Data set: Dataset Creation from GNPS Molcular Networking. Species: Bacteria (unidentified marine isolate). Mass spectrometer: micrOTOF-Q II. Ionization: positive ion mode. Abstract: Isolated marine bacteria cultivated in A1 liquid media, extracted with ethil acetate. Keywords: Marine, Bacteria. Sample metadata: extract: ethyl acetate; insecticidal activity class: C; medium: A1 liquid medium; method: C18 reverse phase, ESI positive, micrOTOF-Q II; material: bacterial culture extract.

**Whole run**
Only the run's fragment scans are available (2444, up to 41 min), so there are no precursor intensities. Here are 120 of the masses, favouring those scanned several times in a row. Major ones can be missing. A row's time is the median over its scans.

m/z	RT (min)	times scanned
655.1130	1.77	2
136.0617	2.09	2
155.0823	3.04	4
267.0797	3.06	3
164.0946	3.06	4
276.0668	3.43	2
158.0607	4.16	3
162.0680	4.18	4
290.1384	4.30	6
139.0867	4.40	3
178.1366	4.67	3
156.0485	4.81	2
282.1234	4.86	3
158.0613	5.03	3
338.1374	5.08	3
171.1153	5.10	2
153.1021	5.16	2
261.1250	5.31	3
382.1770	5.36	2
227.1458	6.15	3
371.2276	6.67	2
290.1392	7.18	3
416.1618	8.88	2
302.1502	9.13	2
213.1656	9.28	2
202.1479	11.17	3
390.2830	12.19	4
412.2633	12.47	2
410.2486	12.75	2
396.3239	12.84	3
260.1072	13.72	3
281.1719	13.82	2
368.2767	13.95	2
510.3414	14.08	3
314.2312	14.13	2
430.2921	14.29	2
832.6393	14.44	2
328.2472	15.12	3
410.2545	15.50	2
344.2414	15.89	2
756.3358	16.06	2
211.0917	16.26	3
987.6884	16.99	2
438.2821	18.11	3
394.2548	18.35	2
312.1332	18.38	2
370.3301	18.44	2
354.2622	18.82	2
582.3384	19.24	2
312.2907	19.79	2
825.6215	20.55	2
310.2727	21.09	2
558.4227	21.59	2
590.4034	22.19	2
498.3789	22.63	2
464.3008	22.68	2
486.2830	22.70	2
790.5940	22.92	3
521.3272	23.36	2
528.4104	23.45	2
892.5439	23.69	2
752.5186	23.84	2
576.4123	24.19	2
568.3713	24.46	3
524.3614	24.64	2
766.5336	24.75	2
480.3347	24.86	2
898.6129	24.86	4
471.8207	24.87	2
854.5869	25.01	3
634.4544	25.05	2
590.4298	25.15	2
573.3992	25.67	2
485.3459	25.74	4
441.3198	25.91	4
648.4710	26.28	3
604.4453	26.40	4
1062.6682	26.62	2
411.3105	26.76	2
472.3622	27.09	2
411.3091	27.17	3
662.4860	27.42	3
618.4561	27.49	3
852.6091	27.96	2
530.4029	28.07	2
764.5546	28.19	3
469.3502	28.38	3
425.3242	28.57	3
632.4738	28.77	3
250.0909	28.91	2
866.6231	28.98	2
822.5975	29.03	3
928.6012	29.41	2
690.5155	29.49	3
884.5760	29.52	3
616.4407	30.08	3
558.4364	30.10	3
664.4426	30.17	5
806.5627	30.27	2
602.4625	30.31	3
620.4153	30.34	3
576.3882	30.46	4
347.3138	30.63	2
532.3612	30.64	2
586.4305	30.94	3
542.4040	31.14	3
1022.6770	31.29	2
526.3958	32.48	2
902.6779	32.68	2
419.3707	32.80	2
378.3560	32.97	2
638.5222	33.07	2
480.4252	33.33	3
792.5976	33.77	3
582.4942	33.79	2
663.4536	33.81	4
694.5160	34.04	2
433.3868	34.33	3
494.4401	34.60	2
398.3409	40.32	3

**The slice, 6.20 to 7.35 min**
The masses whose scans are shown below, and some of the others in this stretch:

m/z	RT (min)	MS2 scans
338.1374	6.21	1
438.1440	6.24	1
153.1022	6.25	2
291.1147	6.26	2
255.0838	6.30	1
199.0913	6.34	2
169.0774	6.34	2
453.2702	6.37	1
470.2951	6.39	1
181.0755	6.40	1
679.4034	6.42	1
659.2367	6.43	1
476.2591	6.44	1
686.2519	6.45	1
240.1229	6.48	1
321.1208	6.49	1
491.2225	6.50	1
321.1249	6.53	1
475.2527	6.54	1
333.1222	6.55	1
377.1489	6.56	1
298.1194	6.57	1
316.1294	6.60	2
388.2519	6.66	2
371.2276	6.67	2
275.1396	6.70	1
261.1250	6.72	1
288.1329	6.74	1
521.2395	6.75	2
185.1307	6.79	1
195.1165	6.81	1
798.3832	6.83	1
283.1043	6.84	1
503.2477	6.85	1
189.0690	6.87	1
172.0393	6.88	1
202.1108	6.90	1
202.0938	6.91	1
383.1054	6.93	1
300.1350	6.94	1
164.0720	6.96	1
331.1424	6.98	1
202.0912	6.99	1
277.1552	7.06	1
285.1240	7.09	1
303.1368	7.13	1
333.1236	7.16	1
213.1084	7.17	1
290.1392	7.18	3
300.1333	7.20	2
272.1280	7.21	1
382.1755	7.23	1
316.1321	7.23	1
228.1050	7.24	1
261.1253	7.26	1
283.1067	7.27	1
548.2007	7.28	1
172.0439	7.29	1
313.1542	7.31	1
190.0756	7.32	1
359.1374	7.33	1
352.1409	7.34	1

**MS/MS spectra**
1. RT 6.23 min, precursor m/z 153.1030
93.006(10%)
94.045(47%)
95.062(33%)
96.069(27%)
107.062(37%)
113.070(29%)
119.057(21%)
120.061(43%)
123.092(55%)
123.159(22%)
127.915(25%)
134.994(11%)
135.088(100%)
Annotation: Mass differences fit CH2O to 123.092. By mass alone: 123.092 C7H11N2+, 95.062 C5H7N2+.

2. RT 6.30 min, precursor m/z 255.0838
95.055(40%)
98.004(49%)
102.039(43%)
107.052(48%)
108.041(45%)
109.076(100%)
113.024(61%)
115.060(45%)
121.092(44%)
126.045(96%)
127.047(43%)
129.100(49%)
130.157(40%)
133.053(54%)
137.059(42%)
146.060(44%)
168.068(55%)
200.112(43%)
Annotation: By mass alone: 113.024 C5H5O3+, 109.076 C6H9N2+.

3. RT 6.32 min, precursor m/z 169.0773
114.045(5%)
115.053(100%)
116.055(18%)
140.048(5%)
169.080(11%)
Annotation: Ion C11H9N2+, likely [M+H]+ of C11H8N2; structure open. Likely class: Indoles and derivatives.
Possible structures for C11H8N2 [M+H]+ (probability):
  Norharman, c1ccc2c(c1)[nH]c1cnccc12 6%
  Carboline, c1ccc2c(c1)[nH]c1ncccc12 5%
  something else 89%
Annotated peaks:
  140.048: C10H6N+ (CH3N lost)
  115.053: C9H7+ (C2H2N2 lost)

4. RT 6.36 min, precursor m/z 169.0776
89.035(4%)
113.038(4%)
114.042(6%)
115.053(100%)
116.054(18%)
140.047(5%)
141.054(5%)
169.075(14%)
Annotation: Ion C11H9N2+, likely [M+H]+ of C11H8N2; structure open. Likely class: Indoles and derivatives.
Possible structures for C11H8N2 [M+H]+ (probability):
  Norharman, c1ccc2c(c1)[nH]c1cnccc12 6%
  Carboline, c1ccc2c(c1)[nH]c1ncccc12 5%
  something else 89%
Annotated peaks:
  169.075: C11H9N2+ precursor
  140.047: C10H6N+ (CH3N lost)
  115.053: C9H7+ (C2H2N2 lost)
  113.038: C9H5+ (C2H4N2 lost)

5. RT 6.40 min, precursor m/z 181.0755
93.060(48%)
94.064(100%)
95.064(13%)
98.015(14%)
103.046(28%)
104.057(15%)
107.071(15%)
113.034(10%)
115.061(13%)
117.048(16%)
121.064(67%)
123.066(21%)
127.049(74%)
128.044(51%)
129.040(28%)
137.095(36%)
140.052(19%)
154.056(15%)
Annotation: Ion formula probably C12H9N2+. This ion alone may not settle the call. Much of the strong signal is not assigned to this ion.

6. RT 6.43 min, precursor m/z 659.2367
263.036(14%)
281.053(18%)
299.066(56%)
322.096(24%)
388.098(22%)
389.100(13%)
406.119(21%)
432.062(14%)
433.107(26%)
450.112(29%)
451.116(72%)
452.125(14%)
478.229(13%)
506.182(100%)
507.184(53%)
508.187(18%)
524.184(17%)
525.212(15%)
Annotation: No annotation.

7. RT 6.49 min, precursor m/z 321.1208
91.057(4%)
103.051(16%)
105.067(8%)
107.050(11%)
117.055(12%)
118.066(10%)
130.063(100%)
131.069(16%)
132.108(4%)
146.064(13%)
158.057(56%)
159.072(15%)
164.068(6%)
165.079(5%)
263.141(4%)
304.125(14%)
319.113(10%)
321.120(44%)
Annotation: Ranked ion formulas (unconfirmed): C17H18N2NaO3+, score 0.09.

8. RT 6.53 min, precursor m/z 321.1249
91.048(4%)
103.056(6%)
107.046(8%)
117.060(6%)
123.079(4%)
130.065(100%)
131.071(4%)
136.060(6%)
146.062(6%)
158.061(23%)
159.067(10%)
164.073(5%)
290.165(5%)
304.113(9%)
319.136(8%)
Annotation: Ion formula probably C19H17N2O3+.
Annotated peaks:
  130.065: C9H8N+ (C10H9NO3 lost)
  123.079: C8H11O+ (C11H6N2O2 lost)
  107.046: C2H7N2O3+

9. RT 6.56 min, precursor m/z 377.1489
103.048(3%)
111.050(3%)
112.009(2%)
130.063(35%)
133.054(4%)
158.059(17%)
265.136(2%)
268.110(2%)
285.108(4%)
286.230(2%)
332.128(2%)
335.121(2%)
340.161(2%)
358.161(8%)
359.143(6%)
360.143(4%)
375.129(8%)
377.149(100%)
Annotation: Ranked ion formulas (unconfirmed): C20H20F3N2O2+, score 0.26.

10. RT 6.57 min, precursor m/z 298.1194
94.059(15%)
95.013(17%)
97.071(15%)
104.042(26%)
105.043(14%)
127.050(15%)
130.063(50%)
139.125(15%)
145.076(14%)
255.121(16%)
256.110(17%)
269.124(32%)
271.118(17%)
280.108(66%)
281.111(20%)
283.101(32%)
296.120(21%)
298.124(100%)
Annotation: Mass differences fit H2O to 280.108, C2H2O to 256.110.

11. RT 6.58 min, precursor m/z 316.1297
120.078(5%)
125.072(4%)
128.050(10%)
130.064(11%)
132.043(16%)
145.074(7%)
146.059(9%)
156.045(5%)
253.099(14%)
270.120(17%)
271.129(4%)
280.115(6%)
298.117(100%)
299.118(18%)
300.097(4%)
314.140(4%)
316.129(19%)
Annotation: Ion C16H18N3O4+, likely [M+H]+ of C16H17N3O4; structure open.
Possible structures for C16H17N3O4 [M+H]+ (probability):
  Asperochramide D, O=C1NC(CC2(O)C(=O)Nc3ccccc32)C(=O)N2CCCC12 19%
  O=C1C2CCCN2C(=O)C2(O)CC3(O)c4ccccc4NC3N12 (in silico) 3%
  O=C1C2C(O)C3(O)c4ccccc4NC3N2C(=O)C2CCCN12 (in silico) 3%
  something else 75%
Annotated peaks:
  316.129: C16H18N3O4+ precursor
  300.097: C15H14N3O4+ (CH4 lost)
  298.117: C16H16N3O3+ (H2O lost)
  270.120: C15H16N3O2+ (CH2O2 lost)
  253.099: C15H13N2O2+ (CH5NO2 lost)
  156.045: C10H6NO+ (C6H12N2O3 lost)
  146.059: C9H8NO+ (C7H10N2O3 lost)
  145.074: C9H9N2+ (C7H9NO4 lost)
  132.043: C8H6NO+ (C8H12N2O3 lost)
  130.064: C9H8N+ (C7H10N2O4 lost)
  128.050: C9H6N+ (C7H12N2O4 lost)
  125.072: C6H9N2O+ (C10H9NO3 lost)

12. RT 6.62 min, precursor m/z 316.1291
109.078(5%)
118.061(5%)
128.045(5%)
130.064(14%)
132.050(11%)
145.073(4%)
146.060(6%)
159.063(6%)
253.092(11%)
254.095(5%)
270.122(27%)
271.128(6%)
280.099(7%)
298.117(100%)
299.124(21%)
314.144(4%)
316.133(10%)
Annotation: Ion C16H18N3O4+, likely [M+H]+ of C16H17N3O4; structure open.
Possible structures for C16H17N3O4 [M+H]+ (probability):
  Asperochramide D, O=C1NC(CC2(O)C(=O)Nc3ccccc32)C(=O)N2CCCC12 19%
  O=C1C2CCCN2C(=O)C2(O)CC3(O)c4ccccc4NC3N12 (in silico) 3%
  O=C1C2C(O)C3(O)c4ccccc4NC3N2C(=O)C2CCCN12 (in silico) 3%
  something else 75%
Annotated peaks:
  298.117: C16H16N3O3+ (H2O lost)
  270.122: C15H16N3O2+ (CH2O2 lost)
  146.060: C9H8NO+ (C7H10N2O3 lost)
  130.064: C9H8N+ (C7H10N2O4 lost)
  128.045: C4H6N3O2+ (C12H12O2 lost)
  118.061: C3H8N3O2+ (C13H10O2 lost)

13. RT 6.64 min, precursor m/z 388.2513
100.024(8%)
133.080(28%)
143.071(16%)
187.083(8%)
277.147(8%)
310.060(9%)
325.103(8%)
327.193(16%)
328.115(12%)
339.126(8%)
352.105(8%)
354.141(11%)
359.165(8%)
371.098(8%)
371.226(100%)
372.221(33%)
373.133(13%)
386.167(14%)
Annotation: Ion formula probably C16H38NO9+. A better scan would help confirm this.
Annotated peaks:
  372.221: C15H34NO9+ (CH4 lost)
  371.226: C16H35O9+ (NH3 lost)
  143.071: C7H11O3+

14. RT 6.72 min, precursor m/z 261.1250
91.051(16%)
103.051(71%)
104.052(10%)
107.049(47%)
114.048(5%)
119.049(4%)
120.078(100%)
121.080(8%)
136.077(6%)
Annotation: Ion formula probably C14H17N2O3+. A better scan would help confirm this.
Annotated peaks:
  136.077: C8H10NO+ (C6H7NO2 lost)
  119.049: C8H7O+ (C6H10N2O2 lost)
  107.049: C7H7O+ (C7H10N2O2 lost)
  103.051: C3H7N2O2+ (C11H10O lost)
  91.051: C2H7N2O2+ (C12H10O lost)

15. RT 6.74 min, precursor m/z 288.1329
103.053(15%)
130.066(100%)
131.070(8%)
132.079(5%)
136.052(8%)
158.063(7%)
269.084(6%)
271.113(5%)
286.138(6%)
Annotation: Ranked ion formulas (unconfirmed): C15H18N3O3+, score 0.13.

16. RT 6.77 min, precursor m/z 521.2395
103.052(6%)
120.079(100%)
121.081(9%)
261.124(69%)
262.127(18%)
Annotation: Ion formula C28H33N4O6+; adduct and structure open. Likely class: Carboxylic acids and derivatives.
Annotated peaks:
  120.079: C8H10N+
  103.052: C8H7+

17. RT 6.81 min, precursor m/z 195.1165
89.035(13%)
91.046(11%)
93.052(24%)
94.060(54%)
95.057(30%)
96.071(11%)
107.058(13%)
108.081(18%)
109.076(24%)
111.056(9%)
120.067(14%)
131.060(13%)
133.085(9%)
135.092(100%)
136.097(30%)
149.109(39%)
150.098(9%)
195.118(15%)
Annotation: Mass differences fit CH2O2 to 149.109.

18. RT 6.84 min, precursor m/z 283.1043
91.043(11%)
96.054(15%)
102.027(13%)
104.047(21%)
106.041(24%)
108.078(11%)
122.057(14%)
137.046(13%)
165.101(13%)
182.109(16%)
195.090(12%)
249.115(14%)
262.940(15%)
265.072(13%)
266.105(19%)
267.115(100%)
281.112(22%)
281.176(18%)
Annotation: Mass differences fit H2S to 249.115, C6H10O4 to 137.046.

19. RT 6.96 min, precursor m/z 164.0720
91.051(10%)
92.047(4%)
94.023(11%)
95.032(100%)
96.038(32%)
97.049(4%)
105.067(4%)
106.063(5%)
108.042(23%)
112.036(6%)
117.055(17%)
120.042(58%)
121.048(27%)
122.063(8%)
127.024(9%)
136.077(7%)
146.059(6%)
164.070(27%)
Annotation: Ion formula probably C9H10NO2+. A better scan would help confirm this. Much of the strong signal is not assigned to this ion.

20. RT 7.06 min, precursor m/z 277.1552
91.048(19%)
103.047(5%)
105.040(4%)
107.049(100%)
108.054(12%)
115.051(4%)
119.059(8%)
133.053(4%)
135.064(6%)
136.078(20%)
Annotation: [M+H]+ of C15H20N2O3; probably Cyclo(Tyr-Leu), CC(C)CC1NC(=O)C(Cc2ccc(O)cc2)NC1=O or a near isomer. Likely class: Carboxylic acids and derivatives.
Possible structures for C15H20N2O3 [M+H]+ (probability):
  Cyclo(Tyr-Leu), CC(C)CC1NC(=O)C(Cc2ccc(O)cc2)NC1=O 36%
  CCC(C)C1NC(=O)C(Cc2ccc(O)cc2)NC1=O 14%
  something else 50%
Annotated peaks:
  119.059: C7H7N2+ (C8H14O3 lost)
  115.051: C4H7N2O2+ (C11H14O lost)
  107.049: C7H7O+ (C8H14N2O2 lost)
  91.048: C2H7N2O2+ (C13H14O lost)

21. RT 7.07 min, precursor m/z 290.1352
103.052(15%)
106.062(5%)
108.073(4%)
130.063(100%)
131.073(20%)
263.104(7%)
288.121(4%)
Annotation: Ranked ion formulas (unconfirmed): C11H20N3O6+, score 0.14.

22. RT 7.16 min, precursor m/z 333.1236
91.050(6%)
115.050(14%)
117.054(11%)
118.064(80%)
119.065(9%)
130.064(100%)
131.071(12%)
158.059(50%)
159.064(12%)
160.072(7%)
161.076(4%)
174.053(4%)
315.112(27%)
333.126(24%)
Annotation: Ion formula probably C20H17N2O3+.
Possible structures for C20H16N2O3 [M+H]+ (probability):
  [2-(1H-indol-3-yl)acetyl] 2-(1H-indol-3-yl)acetate, O=C(Cc1c[nH]c2ccccc12)OC(=O)Cc1c[nH]c2ccccc12 31%
  [2-(1H-indol-3-yl)-2-oxoethyl] 2-(1H-indol-3-yl)acetate, O=C(Cc1c[nH]c2ccccc12)OCC(=O)c1c[nH]c2ccccc12 5%
  [2-(1H-indol-2-yl)acetyl] 2-(1H-indol-2-yl)acetate, O=C(Cc1cc2ccccc2[nH]1)OC(=O)Cc1cc2ccccc2[nH]1 3%
  something else 61%
Annotated peaks:
  315.112: C20H15N2O2+ (H2O lost)
  174.053: C10H8NO2+ (C10H9NO lost)
  158.059: C10H8NO+ (C10H9NO2 lost)
  130.064: C9H8N+
  118.064: C8H8N+
  117.054: C5H9O3+
  115.050: C4H7N2O2+
  91.050: C2H7N2O2+

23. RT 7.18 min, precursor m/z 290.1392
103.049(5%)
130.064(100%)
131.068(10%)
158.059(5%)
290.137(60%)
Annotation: Ion formula probably C16H20NO4+. Likely class: Indoles and derivatives.
Annotated peaks:
  290.137: C16H20NO4+ precursor
  158.059: C10H8NO+ (C6H12O3 lost)
  130.064: C9H8N+ (C7H12O4 lost)

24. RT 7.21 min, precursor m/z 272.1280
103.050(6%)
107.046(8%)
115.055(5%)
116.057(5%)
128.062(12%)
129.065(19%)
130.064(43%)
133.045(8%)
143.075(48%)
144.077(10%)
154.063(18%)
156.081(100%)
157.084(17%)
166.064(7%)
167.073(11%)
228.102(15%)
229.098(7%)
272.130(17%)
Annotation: Ion C16H18NO3+, likely [M+H]+ of C16H17NO3; structure open.
Annotated peaks:
  272.130: C16H18NO3+ precursor
  228.102: C14H14NO2+ (C2H4O lost)
  166.064: C12H8N+ (C4H10O3 lost)
  156.081: C11H10N+ (C5H8O3 lost)
  154.063: C11H8N+ (C5H10O3 lost)
  130.064: C9H8N+ (C7H10O3 lost)
  115.055: C9H7+ (C7H11NO3 lost)

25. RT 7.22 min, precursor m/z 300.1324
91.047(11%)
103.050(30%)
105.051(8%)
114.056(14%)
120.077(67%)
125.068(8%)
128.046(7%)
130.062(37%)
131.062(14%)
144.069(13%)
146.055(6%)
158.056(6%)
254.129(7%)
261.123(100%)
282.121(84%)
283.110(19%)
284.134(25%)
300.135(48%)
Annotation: Ion C16H18N3O3+, likely [M+H]+ of C16H17N3O3; structure open. A better scan would help confirm this.
Possible structures for C16H17N3O3 [M+H]+ (probability):
  O=C1C2CC3(O)c4ccccc4NC3N2C(=O)C2CCCN12 35%
  something else 65%
Annotated peaks:
  300.135: C16H18N3O3+ precursor
  282.121: C16H16N3O2+ (H2O lost)
  261.123: C14H17N2O3+ (C2HN lost)
  254.129: C15H16N3O+ (CH2O2 lost)
  158.056: C5H8N3O3+ (C11H10 lost)
  146.055: C4H8N3O3+ (C12H10 lost)
  120.077: C3H10N3O2+ (C13H8O lost)
  114.056: C5H8NO2+ (C11H10N2O lost)
  103.050: C3H7N2O2+ (C13H11NO lost)

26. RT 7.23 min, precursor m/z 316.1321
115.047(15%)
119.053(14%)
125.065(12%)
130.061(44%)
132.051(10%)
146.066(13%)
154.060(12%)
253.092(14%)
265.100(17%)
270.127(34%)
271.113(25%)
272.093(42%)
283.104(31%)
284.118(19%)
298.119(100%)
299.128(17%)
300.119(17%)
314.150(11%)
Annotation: Ion C16H18N3O4+, likely [M+H]+ of C16H17N3O4; structure open. A better scan would help confirm this.
Possible structures (probability):
  Anthramycin, Cc1ccc2c(c1O)NC(O)C1CC(C=CC(N)=O)=CN1C2=O as [M+H]+ 34%
  amlexanox, CC(C)c1ccc2oc3nc(N)c(C(=O)O)cc3c(=O)c2c1 as [M+NH4]+ 5%
  something else 61%
Annotated peaks:
  298.119: C16H16N3O3+ (H2O lost)
  272.093: C15H14NO4+ (CH4N2 lost)
  154.060: C6H8N3O2+ (C10H10O2 lost)
  130.061: C4H8N3O2+ (C12H10O2 lost)

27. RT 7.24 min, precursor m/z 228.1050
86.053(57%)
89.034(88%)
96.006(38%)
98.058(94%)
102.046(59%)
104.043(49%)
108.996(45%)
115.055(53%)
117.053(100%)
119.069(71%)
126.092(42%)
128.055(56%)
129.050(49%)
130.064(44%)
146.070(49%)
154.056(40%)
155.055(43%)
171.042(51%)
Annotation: By mass alone: 119.069 C5H11O3+.

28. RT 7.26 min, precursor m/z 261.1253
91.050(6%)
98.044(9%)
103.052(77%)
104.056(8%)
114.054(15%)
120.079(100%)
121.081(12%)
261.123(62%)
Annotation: Ion formula probably C14H17N2O3+.
Annotated peaks:
  261.123: C14H17N2O3+ precursor
  120.079: C8H10N+ (C6H7NO3 lost)
  114.054: C5H8NO2+ (C9H9NO lost)
  91.050: C2H7N2O2+ (C12H10O lost)

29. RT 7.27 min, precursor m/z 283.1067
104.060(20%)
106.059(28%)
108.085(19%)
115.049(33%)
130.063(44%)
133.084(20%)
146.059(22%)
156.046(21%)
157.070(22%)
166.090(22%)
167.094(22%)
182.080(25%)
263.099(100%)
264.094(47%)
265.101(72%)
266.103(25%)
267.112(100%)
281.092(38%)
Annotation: Elutes with scan 25, and the two masses fit one molecule, C16H17N3O3, as [M+H]+ there and [M+H-NH3]+ here. Going by this scan only: Ion formula probably C14H16N2NaO3+. This ion alone may not settle the call.

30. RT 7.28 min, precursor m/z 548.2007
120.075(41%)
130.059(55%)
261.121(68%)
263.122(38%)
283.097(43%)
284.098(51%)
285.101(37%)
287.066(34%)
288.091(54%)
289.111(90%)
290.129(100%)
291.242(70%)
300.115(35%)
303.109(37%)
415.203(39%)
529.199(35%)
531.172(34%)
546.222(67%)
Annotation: Ranked ion formulas (unconfirmed): C27H31N3NaO8+, score 0.10. Mass differences fit NH3 to 531.172.

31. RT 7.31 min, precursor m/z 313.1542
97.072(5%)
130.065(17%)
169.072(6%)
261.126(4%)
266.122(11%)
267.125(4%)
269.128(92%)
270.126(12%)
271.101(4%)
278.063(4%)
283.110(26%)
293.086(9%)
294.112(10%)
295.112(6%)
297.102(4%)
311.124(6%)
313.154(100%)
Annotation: Ranked ion formulas (unconfirmed): C18H21N2O3+, score 0.48.

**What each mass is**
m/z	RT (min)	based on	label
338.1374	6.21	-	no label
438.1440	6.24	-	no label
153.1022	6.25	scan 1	no label
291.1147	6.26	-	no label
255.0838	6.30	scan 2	no label
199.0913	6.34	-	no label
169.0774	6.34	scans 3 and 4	probably C11H8N2 [M+H]+
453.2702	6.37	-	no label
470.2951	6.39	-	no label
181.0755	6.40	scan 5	tentatively C12H9N2+ (the spectrum may be mixed)
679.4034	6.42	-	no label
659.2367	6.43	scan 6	no label
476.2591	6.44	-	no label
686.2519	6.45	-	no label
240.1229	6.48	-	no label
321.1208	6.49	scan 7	no label
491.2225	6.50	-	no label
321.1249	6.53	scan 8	tentatively C19H17N2O3+
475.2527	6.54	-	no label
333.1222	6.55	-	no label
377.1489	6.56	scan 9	no label
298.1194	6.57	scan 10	no label
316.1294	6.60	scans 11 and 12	probably C16H17N3O4 [M+H]+
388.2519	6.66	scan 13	tentatively C16H38NO9+
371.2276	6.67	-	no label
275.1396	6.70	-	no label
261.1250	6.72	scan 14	tentatively C14H17N2O3+
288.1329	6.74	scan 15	no label
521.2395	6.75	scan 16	C28H33N4O6+
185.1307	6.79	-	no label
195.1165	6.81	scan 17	no label
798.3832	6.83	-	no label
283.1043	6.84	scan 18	no label
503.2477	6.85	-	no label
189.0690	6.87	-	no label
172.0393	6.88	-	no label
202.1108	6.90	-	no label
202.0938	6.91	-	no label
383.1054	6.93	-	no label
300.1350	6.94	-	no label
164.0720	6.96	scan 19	tentatively C9H10NO2+ (the spectrum may be mixed)
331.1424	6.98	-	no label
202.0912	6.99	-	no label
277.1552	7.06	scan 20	likely Cyclo(Tyr-Leu) or an isomer, C15H20N2O3 [M+H]+
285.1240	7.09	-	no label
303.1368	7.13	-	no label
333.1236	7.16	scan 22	tentatively C20H17N2O3+
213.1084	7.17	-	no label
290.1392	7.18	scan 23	tentatively C16H20NO4+
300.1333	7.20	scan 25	probably C16H17N3O3 [M+H]+
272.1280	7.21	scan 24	probably C16H17NO3 [M+H]+
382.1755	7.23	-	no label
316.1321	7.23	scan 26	probably C16H17N3O4 [M+H]+
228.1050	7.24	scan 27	no label
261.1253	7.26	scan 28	tentatively C14H17N2O3+
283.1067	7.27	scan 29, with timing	tentatively C14H16N2NaO3+, though it may just be [M+H-NH3]+ of the molecule that gives 300.1333 (C16H17N3O3)
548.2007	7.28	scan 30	no label
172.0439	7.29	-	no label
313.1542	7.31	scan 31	no label
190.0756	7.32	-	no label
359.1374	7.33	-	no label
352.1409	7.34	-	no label